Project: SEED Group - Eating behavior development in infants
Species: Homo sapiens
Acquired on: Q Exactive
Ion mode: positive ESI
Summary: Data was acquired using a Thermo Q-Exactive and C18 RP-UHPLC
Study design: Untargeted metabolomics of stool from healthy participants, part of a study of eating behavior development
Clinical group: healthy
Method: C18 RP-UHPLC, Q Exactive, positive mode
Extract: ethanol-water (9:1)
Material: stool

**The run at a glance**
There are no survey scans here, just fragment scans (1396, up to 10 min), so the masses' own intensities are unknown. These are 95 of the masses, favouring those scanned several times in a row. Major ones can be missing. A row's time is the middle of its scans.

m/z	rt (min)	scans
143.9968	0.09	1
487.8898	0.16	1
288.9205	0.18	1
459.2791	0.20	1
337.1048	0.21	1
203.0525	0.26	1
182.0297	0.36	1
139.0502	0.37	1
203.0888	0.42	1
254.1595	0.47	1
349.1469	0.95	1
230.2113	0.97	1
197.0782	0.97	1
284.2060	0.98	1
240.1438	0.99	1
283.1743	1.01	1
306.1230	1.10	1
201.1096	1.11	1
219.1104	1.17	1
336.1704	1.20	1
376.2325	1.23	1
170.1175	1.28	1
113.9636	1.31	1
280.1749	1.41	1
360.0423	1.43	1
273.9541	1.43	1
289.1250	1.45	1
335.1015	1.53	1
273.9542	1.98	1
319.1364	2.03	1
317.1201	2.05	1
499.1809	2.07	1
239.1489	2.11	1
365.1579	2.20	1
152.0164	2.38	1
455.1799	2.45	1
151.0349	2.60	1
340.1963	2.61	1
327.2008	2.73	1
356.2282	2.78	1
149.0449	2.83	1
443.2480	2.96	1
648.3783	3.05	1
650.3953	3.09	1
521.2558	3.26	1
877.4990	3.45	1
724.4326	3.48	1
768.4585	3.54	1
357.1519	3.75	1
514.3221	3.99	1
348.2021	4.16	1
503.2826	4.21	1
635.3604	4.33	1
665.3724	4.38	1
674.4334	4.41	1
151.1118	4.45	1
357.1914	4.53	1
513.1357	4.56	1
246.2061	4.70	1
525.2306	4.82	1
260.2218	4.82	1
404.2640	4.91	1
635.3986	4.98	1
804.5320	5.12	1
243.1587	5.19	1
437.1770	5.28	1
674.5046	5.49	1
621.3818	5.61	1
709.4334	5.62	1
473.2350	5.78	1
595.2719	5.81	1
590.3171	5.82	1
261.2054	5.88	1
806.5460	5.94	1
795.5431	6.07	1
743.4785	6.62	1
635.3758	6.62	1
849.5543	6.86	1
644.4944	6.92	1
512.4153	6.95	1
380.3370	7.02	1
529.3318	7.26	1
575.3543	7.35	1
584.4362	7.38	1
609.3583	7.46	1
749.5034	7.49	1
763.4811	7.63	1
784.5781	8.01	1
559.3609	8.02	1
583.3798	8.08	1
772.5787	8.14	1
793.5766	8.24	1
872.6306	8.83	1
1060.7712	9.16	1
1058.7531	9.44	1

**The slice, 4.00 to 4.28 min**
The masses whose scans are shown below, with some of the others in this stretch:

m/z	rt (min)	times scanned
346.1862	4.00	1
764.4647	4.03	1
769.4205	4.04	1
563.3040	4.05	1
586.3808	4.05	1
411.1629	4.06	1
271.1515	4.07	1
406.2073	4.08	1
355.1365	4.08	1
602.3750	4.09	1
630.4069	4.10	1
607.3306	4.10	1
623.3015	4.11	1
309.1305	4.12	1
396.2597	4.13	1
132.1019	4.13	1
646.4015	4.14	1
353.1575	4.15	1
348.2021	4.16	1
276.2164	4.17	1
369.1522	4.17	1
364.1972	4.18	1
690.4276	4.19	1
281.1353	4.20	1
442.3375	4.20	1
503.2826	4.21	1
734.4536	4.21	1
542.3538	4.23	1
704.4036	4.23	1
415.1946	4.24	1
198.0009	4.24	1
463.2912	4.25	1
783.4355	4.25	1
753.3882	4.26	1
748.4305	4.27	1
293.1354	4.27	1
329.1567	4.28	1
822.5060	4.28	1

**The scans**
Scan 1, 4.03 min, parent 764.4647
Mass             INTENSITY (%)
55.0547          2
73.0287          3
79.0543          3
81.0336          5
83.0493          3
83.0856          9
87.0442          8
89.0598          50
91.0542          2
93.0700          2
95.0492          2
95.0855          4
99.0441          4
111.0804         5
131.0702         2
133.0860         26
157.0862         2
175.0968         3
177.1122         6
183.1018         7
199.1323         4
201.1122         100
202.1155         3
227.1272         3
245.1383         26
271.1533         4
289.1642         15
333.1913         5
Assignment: Ion formula probably C34H70NO17+.
Fragment ions: 333.1913 = C16H29O7+; 289.1642 = C14H25O6+; 245.1383 = C12H21O5+; 201.1122 = C10H17O4+; 183.1018 = C10H15O3+; 177.1122 = C8H17O4+; 111.0804 = C7H11O+; 99.0441 = C5H7O2+; 89.0598 = C4H9O2+; 87.0442 = C4H7O2+; 83.0856 = C6H11+; 81.0336 = C5H5O+
Structure candidates for C34H66O17 [M+NH4]+, most likely first: O=C(O)CCCCCCC(=O)OCCOCCOCCOCCOCCOCCOCCOCCOCCOCCOCCOCCOCCO (in silico) 17%; none of these 83%

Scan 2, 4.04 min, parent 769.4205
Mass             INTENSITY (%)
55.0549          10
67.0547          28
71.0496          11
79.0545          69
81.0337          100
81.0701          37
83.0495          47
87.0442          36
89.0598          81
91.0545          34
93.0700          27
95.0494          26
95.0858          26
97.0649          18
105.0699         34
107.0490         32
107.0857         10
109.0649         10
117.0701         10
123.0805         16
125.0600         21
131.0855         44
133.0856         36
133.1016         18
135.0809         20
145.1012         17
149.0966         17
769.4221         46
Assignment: Ion formula probably C34H66NaO17+. This ion alone may not settle the call.
Fragment ions: 769.4221 = precursor; 149.0966 = C10H13O+; 145.1012 = C11H13+; 135.0809 = C9H11O+; 131.0855 = C10H11+; 125.0600 = C7H9O2+; 123.0805 = C8H11O+; 117.0701 = C9H9+; 109.0649 = C7H9O+; 107.0857 = C8H11+; 107.0490 = C7H7O+; 105.0699 = C8H9+; 97.0649 = C6H9O+; 95.0858 = C7H11+; 95.0494 = C6H7O+; 93.0700 = C7H9+; 91.0545 = C7H7+; 89.0598 = C4H9O2+; 87.0442 = C4H7O2+; 83.0495 = C5H7O+; 81.0701 = C6H9+; 81.0337 = C5H5O+; 79.0545 = C6H7+; 71.0496 = C4H7O+; 67.0547 = C5H7+; 55.0549 = C4H7+

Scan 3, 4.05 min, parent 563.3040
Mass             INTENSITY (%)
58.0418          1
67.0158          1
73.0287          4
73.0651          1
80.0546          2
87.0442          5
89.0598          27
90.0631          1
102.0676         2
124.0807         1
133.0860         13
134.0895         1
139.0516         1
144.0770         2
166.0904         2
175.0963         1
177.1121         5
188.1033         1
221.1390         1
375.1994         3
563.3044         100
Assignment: Likely formula C25H48O12 ([M+Na]+, ion C25H48NaO12+). This ion alone may not settle the call.
Fragment ions: 563.3044 = precursor; 375.1994 = C16H32NaO8+; 221.1390 = C10H21O5+; 177.1121 = C8H17O4+; 89.0598 = C4H9O2+; 87.0442 = C4H7O2+; 73.0651 = C4H9O+; 73.0287 = C3H5O2+; 67.0158 = C2H4NaO+

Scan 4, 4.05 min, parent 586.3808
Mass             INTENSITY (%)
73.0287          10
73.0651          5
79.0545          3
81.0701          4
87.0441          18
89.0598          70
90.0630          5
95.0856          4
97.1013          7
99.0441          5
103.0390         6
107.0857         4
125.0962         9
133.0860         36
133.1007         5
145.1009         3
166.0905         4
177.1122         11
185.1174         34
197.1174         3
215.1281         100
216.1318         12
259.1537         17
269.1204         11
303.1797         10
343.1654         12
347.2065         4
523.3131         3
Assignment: Likely formula C27H52O12 ([M+NH4]+, ion C27H56NO12+).
Fragment ions: 303.1797 = C15H27O6+; 259.1537 = C13H23O5+; 215.1281 = C11H19O4+; 185.1174 = C10H17O3+; 177.1122 = C8H17O4+; 125.0962 = C8H13O+; 103.0390 = C4H7O3+; 99.0441 = C5H7O2+; 97.1013 = C7H13+; 95.0856 = C7H11+; 89.0598 = C4H9O2+; 87.0441 = C4H7O2+; 73.0651 = C4H9O+; 73.0287 = C3H5O2+

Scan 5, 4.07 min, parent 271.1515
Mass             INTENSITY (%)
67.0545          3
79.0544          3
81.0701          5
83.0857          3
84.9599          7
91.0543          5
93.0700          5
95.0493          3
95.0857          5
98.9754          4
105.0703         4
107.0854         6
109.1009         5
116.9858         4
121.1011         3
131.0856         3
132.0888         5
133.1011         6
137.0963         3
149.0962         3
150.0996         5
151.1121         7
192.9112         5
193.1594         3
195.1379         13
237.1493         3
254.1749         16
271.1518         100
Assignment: Likely inorganic or metal-containing ion. This scan alone may not settle the call.

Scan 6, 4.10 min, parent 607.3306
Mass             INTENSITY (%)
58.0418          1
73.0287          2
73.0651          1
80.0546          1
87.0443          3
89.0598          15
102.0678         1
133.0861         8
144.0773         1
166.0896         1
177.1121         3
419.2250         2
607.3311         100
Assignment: Ion formula probably C29H51O13+. This scan alone may not settle the call.
Fragment ions: 607.3311 = precursor; 177.1121 = C8H17O4+; 89.0598 = C4H9O2+; 87.0443 = C4H7O2+; 73.0651 = C4H9O+; 73.0287 = C3H5O2+
Structure candidates for C29H50O13 [M+H]+, most likely first: O=Cc1ccc(OCCOCCOCCOCCOCCOCCOCCOCCOCCOCCOCCO)cc1 15%; none of these 85%

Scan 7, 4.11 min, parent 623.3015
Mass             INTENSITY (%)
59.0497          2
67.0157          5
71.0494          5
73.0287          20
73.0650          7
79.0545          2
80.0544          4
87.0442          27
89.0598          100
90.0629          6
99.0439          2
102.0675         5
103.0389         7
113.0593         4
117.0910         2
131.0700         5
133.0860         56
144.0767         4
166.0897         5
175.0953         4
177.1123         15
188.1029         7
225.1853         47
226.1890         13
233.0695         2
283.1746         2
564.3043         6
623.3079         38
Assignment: Ion formula probably C27H52KO13+. This ion alone may not settle the call.
Fragment ions: 623.3079 = precursor; 225.1853 = C14H25O2+; 177.1123 = C8H17O4+; 131.0700 = C6H11O3+; 113.0593 = C6H9O2+; 103.0389 = C4H7O3+; 89.0598 = C4H9O2+; 87.0442 = C4H7O2+; 73.0650 = C4H9O+; 73.0287 = C3H5O2+; 71.0494 = C4H7O+

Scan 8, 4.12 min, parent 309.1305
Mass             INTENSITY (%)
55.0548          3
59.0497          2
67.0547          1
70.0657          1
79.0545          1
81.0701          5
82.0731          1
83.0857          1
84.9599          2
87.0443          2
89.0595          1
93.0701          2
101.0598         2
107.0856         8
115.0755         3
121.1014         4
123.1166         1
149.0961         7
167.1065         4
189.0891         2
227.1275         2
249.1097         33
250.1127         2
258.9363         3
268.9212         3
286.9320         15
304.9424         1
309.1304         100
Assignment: Likely formula C14H22O6 ([M+Na]+, ion C14H22NaO6+).
Fragment ions: 309.1304 = precursor; 249.1097 = C12H18NaO4+ (loss of C2H4O2); 227.1275 = C12H19O4+ (loss of C2H3NaO2); 189.0891 = C10H14NaO2+; 167.1065 = C10H15O2+; 149.0961 = C10H13O+; 121.1014 = C9H13+; 115.0755 = C6H11O2+; 107.0856 = C8H11+; 101.0598 = C5H9O2+; 93.0701 = C7H9+; 89.0595 = C4H9O2+; 87.0443 = C4H7O2+; 83.0857 = C6H11+; 81.0701 = C6H9+; 67.0547 = C5H7+; 59.0497 = C3H7O+; 55.0548 = C4H7+

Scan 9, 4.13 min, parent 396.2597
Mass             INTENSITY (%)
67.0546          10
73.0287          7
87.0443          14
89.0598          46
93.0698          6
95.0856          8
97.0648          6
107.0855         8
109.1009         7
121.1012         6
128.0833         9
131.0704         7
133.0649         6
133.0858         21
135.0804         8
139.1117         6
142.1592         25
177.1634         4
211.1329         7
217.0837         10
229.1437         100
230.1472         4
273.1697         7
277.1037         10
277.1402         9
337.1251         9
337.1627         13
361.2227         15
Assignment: Mass differences fit H2O + NH3 to 361.2227. Low-mass fragments fit 142.1592 C9H20N+, 139.1117 C9H15O+, 135.0804 C9H11O+, 131.0704 C6H11O3+, 121.1012 C9H13+, 109.1009 C8H13+, 107.0855 C8H11+, 97.0648 C6H9O+, 95.0856 C7H11+, 93.0698 C7H9+, 89.0598 C4H9O2+, 87.0443 C4H7O2+, 73.0287 C3H5O2+, 67.0546 C5H7+. Possible markers: 89.0598 (polyethylene glycol unit). Formula candidates: C18H38NO8+ 0.15. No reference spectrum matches.

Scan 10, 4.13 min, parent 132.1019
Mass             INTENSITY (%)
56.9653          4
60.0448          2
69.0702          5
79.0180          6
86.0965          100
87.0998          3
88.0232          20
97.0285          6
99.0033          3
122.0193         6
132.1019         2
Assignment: Tentatively Leucine, CC(C)CC(N)C(=O)O or a related isomer (C6H13NO2, [M+H]+).
Fragment ions: 132.1019 = precursor; 86.0965 = C5H12N+ (loss of CH2O2); 69.0702 = C5H9+ (loss of CH5NO2)

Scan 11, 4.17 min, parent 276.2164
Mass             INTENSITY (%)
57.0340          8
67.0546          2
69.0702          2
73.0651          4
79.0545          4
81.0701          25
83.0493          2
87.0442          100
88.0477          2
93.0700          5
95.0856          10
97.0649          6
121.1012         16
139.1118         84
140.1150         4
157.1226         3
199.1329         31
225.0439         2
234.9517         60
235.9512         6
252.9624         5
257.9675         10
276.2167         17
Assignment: Ion formula probably C14H30NO4+. This ion alone may not settle the call.
Fragment ions: 276.2167 = precursor; 199.1329 = C11H19O3+; 139.1118 = C9H15O+; 121.1012 = C9H13+; 97.0649 = C6H9O+; 95.0856 = C7H11+; 93.0700 = C7H9+; 87.0442 = C4H7O2+; 81.0701 = C6H9+; 73.0651 = C4H9O+; 57.0340 = C3H5O+

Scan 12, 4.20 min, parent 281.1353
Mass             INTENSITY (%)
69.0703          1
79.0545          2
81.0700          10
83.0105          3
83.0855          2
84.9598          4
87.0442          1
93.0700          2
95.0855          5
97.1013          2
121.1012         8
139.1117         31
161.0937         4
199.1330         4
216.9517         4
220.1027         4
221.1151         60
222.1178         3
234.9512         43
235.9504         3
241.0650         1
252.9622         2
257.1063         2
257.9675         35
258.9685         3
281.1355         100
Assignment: Likely metal adduct ion.

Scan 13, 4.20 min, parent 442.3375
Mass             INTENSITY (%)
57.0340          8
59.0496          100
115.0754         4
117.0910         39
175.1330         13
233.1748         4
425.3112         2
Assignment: [M+NH4]+ of C21H44O8, probably PPG (7), CC(O)COC(C)COC(C)COC(C)COC(C)COC(C)COC(C)CO.
Fragment ions: 175.1330 = C9H19O3+; 117.0910 = C6H13O2+; 59.0496 = C3H7O+; 57.0340 = C3H5O+
Structure candidates for C21H44O8 [M+NH4]+, most likely first: PPG (7), CC(O)COC(C)COC(C)COC(C)COC(C)COC(C)COC(C)CO 86%; CC(O)COCC(C)OCC(C)OCC(C)OCC(C)OCC(C)OCC(C)O 3%; none of these 11%

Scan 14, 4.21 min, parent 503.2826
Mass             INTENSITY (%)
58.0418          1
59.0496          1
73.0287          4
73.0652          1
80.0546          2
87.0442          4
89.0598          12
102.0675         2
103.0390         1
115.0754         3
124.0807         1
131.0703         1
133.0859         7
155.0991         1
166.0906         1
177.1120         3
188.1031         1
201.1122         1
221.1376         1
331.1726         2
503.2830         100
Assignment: Likely formula C23H44O10 ([M+Na]+, ion C23H44NaO10+). This ion alone may not settle the call.
Fragment ions: 503.2830 = precursor; 331.1726 = C14H28NaO7+; 221.1376 = C10H21O5+; 201.1122 = C10H17O4+; 177.1120 = C8H17O4+; 131.0703 = C6H11O3+; 115.0754 = C6H11O2+; 103.0390 = C4H7O3+; 89.0598 = C4H9O2+; 87.0442 = C4H7O2+; 73.0652 = C4H9O+; 73.0287 = C3H5O2+; 59.0496 = C3H7O+

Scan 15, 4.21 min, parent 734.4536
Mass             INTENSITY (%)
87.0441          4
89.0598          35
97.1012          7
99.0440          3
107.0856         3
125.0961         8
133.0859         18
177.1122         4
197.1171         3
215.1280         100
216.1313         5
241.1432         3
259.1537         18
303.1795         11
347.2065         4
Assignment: Likely formula C33H64O16 ([M+NH4]+, ion C33H68NO16+).
Fragment ions: 347.2065 = C17H31O7+; 303.1795 = C15H27O6+; 259.1537 = C13H23O5+; 215.1280 = C11H19O4+; 177.1122 = C8H17O4+; 125.0961 = C8H13O+; 97.1012 = C7H13+; 89.0598 = C4H9O2+; 87.0441 = C4H7O2+

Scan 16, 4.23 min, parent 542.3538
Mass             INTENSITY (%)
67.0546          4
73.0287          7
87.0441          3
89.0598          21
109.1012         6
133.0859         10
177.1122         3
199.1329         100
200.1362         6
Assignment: Likely formula C25H48O11 ([M+NH4]+, ion C25H52NO11+).
Fragment ions: 199.1329 = C11H19O3+; 109.1012 = C8H13+; 89.0598 = C4H9O2+; 73.0287 = C3H5O2+

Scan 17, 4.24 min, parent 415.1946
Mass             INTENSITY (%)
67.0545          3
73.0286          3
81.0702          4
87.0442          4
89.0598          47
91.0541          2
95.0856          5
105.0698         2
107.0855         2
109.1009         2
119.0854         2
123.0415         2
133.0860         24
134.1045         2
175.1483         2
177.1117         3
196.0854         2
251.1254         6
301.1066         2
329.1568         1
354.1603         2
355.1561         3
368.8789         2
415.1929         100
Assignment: Low-mass fragments fit 95.0856 C7H11+, 89.0598 C4H9O2+, 87.0442 C4H7O2+, 81.0702 C6H9+, 73.0286 C3H5O2+, 67.0545 C5H7+. Possible markers: 89.0598 (polyethylene glycol unit). Formula: undetermined. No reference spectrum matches.

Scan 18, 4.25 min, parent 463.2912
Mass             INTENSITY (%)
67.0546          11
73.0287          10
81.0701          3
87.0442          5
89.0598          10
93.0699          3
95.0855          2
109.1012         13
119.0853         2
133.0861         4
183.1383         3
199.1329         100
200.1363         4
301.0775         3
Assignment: Formula candidates: C23H43O9+ 0.56; C24H39N4O5+ 0.38. Top candidate: [M+H]+ of C23H42O9. Assuming C23H43O9+: peaks explained: 199.1329 C11H19O3+, 109.1012 C8H13+, 89.0598 C4H9O2+, 87.0442 C4H7O2+, 73.0287 C3H5O2+, 67.0546 C5H7+. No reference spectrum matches.

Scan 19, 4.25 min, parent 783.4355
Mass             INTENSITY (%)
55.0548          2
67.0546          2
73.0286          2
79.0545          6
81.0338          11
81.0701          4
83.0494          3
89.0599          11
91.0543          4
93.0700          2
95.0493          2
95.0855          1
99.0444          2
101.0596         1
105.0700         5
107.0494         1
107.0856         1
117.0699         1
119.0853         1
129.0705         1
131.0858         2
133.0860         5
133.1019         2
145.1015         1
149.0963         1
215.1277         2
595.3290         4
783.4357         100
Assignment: Likely formula C35H68O17 ([M+Na]+, ion C35H68NaO17+). This ion alone may not settle the call.
Fragment ions: 783.4357 = precursor; 595.3290 = C26H52NaO13+; 215.1277 = C11H19O4+; 149.0963 = C10H13O+; 145.1015 = C11H13+; 131.0858 = C10H11+; 129.0705 = C10H9+; 119.0853 = C9H11+; 117.0699 = C9H9+; 107.0856 = C8H11+; 107.0494 = C7H7O+; 105.0700 = C8H9+; 101.0596 = C5H9O2+; 99.0444 = C5H7O2+; 95.0855 = C7H11+; 95.0493 = C6H7O+; 93.0700 = C7H9+; 91.0543 = C7H7+; 89.0599 = C4H9O2+; 83.0494 = C5H7O+; 81.0701 = C6H9+; 81.0338 = C5H5O+; 79.0545 = C6H7+; 73.0286 = C3H5O2+; 67.0546 = C5H7+; 55.0548 = C4H7+

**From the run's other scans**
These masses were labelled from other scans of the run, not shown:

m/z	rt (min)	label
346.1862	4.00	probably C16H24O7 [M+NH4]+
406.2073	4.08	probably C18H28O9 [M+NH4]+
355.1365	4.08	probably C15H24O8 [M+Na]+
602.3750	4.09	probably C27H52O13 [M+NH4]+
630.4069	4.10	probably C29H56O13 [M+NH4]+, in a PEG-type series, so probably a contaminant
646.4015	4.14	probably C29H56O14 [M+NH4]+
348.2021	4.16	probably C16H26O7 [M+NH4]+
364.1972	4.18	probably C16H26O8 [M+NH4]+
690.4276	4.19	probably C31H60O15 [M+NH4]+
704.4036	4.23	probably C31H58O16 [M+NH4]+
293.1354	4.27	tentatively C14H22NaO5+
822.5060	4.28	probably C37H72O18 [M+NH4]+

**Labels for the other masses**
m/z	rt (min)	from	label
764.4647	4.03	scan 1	tentatively C34H70NO17+
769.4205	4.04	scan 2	tentatively C34H66NaO17+
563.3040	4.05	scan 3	probably C25H48O12 [M+Na]+
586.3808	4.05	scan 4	probably C27H52O12 [M+NH4]+, in a PEG-type series, so probably a contaminant
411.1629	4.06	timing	probably [M+Na]+ of the molecule that gives 406.2073 (C18H28O9)
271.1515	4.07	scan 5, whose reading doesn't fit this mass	unknown
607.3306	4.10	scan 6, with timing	tentatively C29H51O13+, though it may just be [M+Na]+ of the molecule that gives 602.3750 (C27H52O13)
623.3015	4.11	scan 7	tentatively C27H52KO13+
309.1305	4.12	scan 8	probably C14H22O6 [M+Na]+
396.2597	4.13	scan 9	unknown
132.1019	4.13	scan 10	tentatively Leucine or an isomer, C6H13NO2 [M+H]+
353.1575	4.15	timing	probably [M+Na]+ of the molecule that gives 348.2021 (C16H26O7)
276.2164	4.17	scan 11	tentatively C14H30NO4+
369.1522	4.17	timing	probably [M+Na]+ of the molecule that gives 364.1972 (C16H26O8)
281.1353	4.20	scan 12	probably a metal adduct ion
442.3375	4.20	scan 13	likely PPG (7), C21H44O8 [M+NH4]+, usually a lab contaminant
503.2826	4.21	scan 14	probably C23H44O10 [M+Na]+
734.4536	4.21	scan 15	probably C33H64O16 [M+NH4]+
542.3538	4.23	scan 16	probably C25H48O11 [M+NH4]+, in a PEG-type series, so probably a contaminant
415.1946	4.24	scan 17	unknown
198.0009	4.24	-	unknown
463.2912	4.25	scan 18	unknown
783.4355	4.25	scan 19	probably C35H68O17 [M+Na]+
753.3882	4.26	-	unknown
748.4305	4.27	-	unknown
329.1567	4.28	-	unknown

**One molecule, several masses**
- At 4.08 min, 2 masses probably come from one molecule, C18H28O9: 406.2073 [M+NH4]+ and 411.1629 [M+Na]+.
- At 4.16 min, 2 masses probably come from one molecule, C16H26O7: 348.2021 [M+NH4]+ and 353.1575 [M+Na]+.
- At 4.18 min, 2 masses probably come from one molecule, C16H26O8: 364.1972 [M+NH4]+ and 369.1522 [M+Na]+.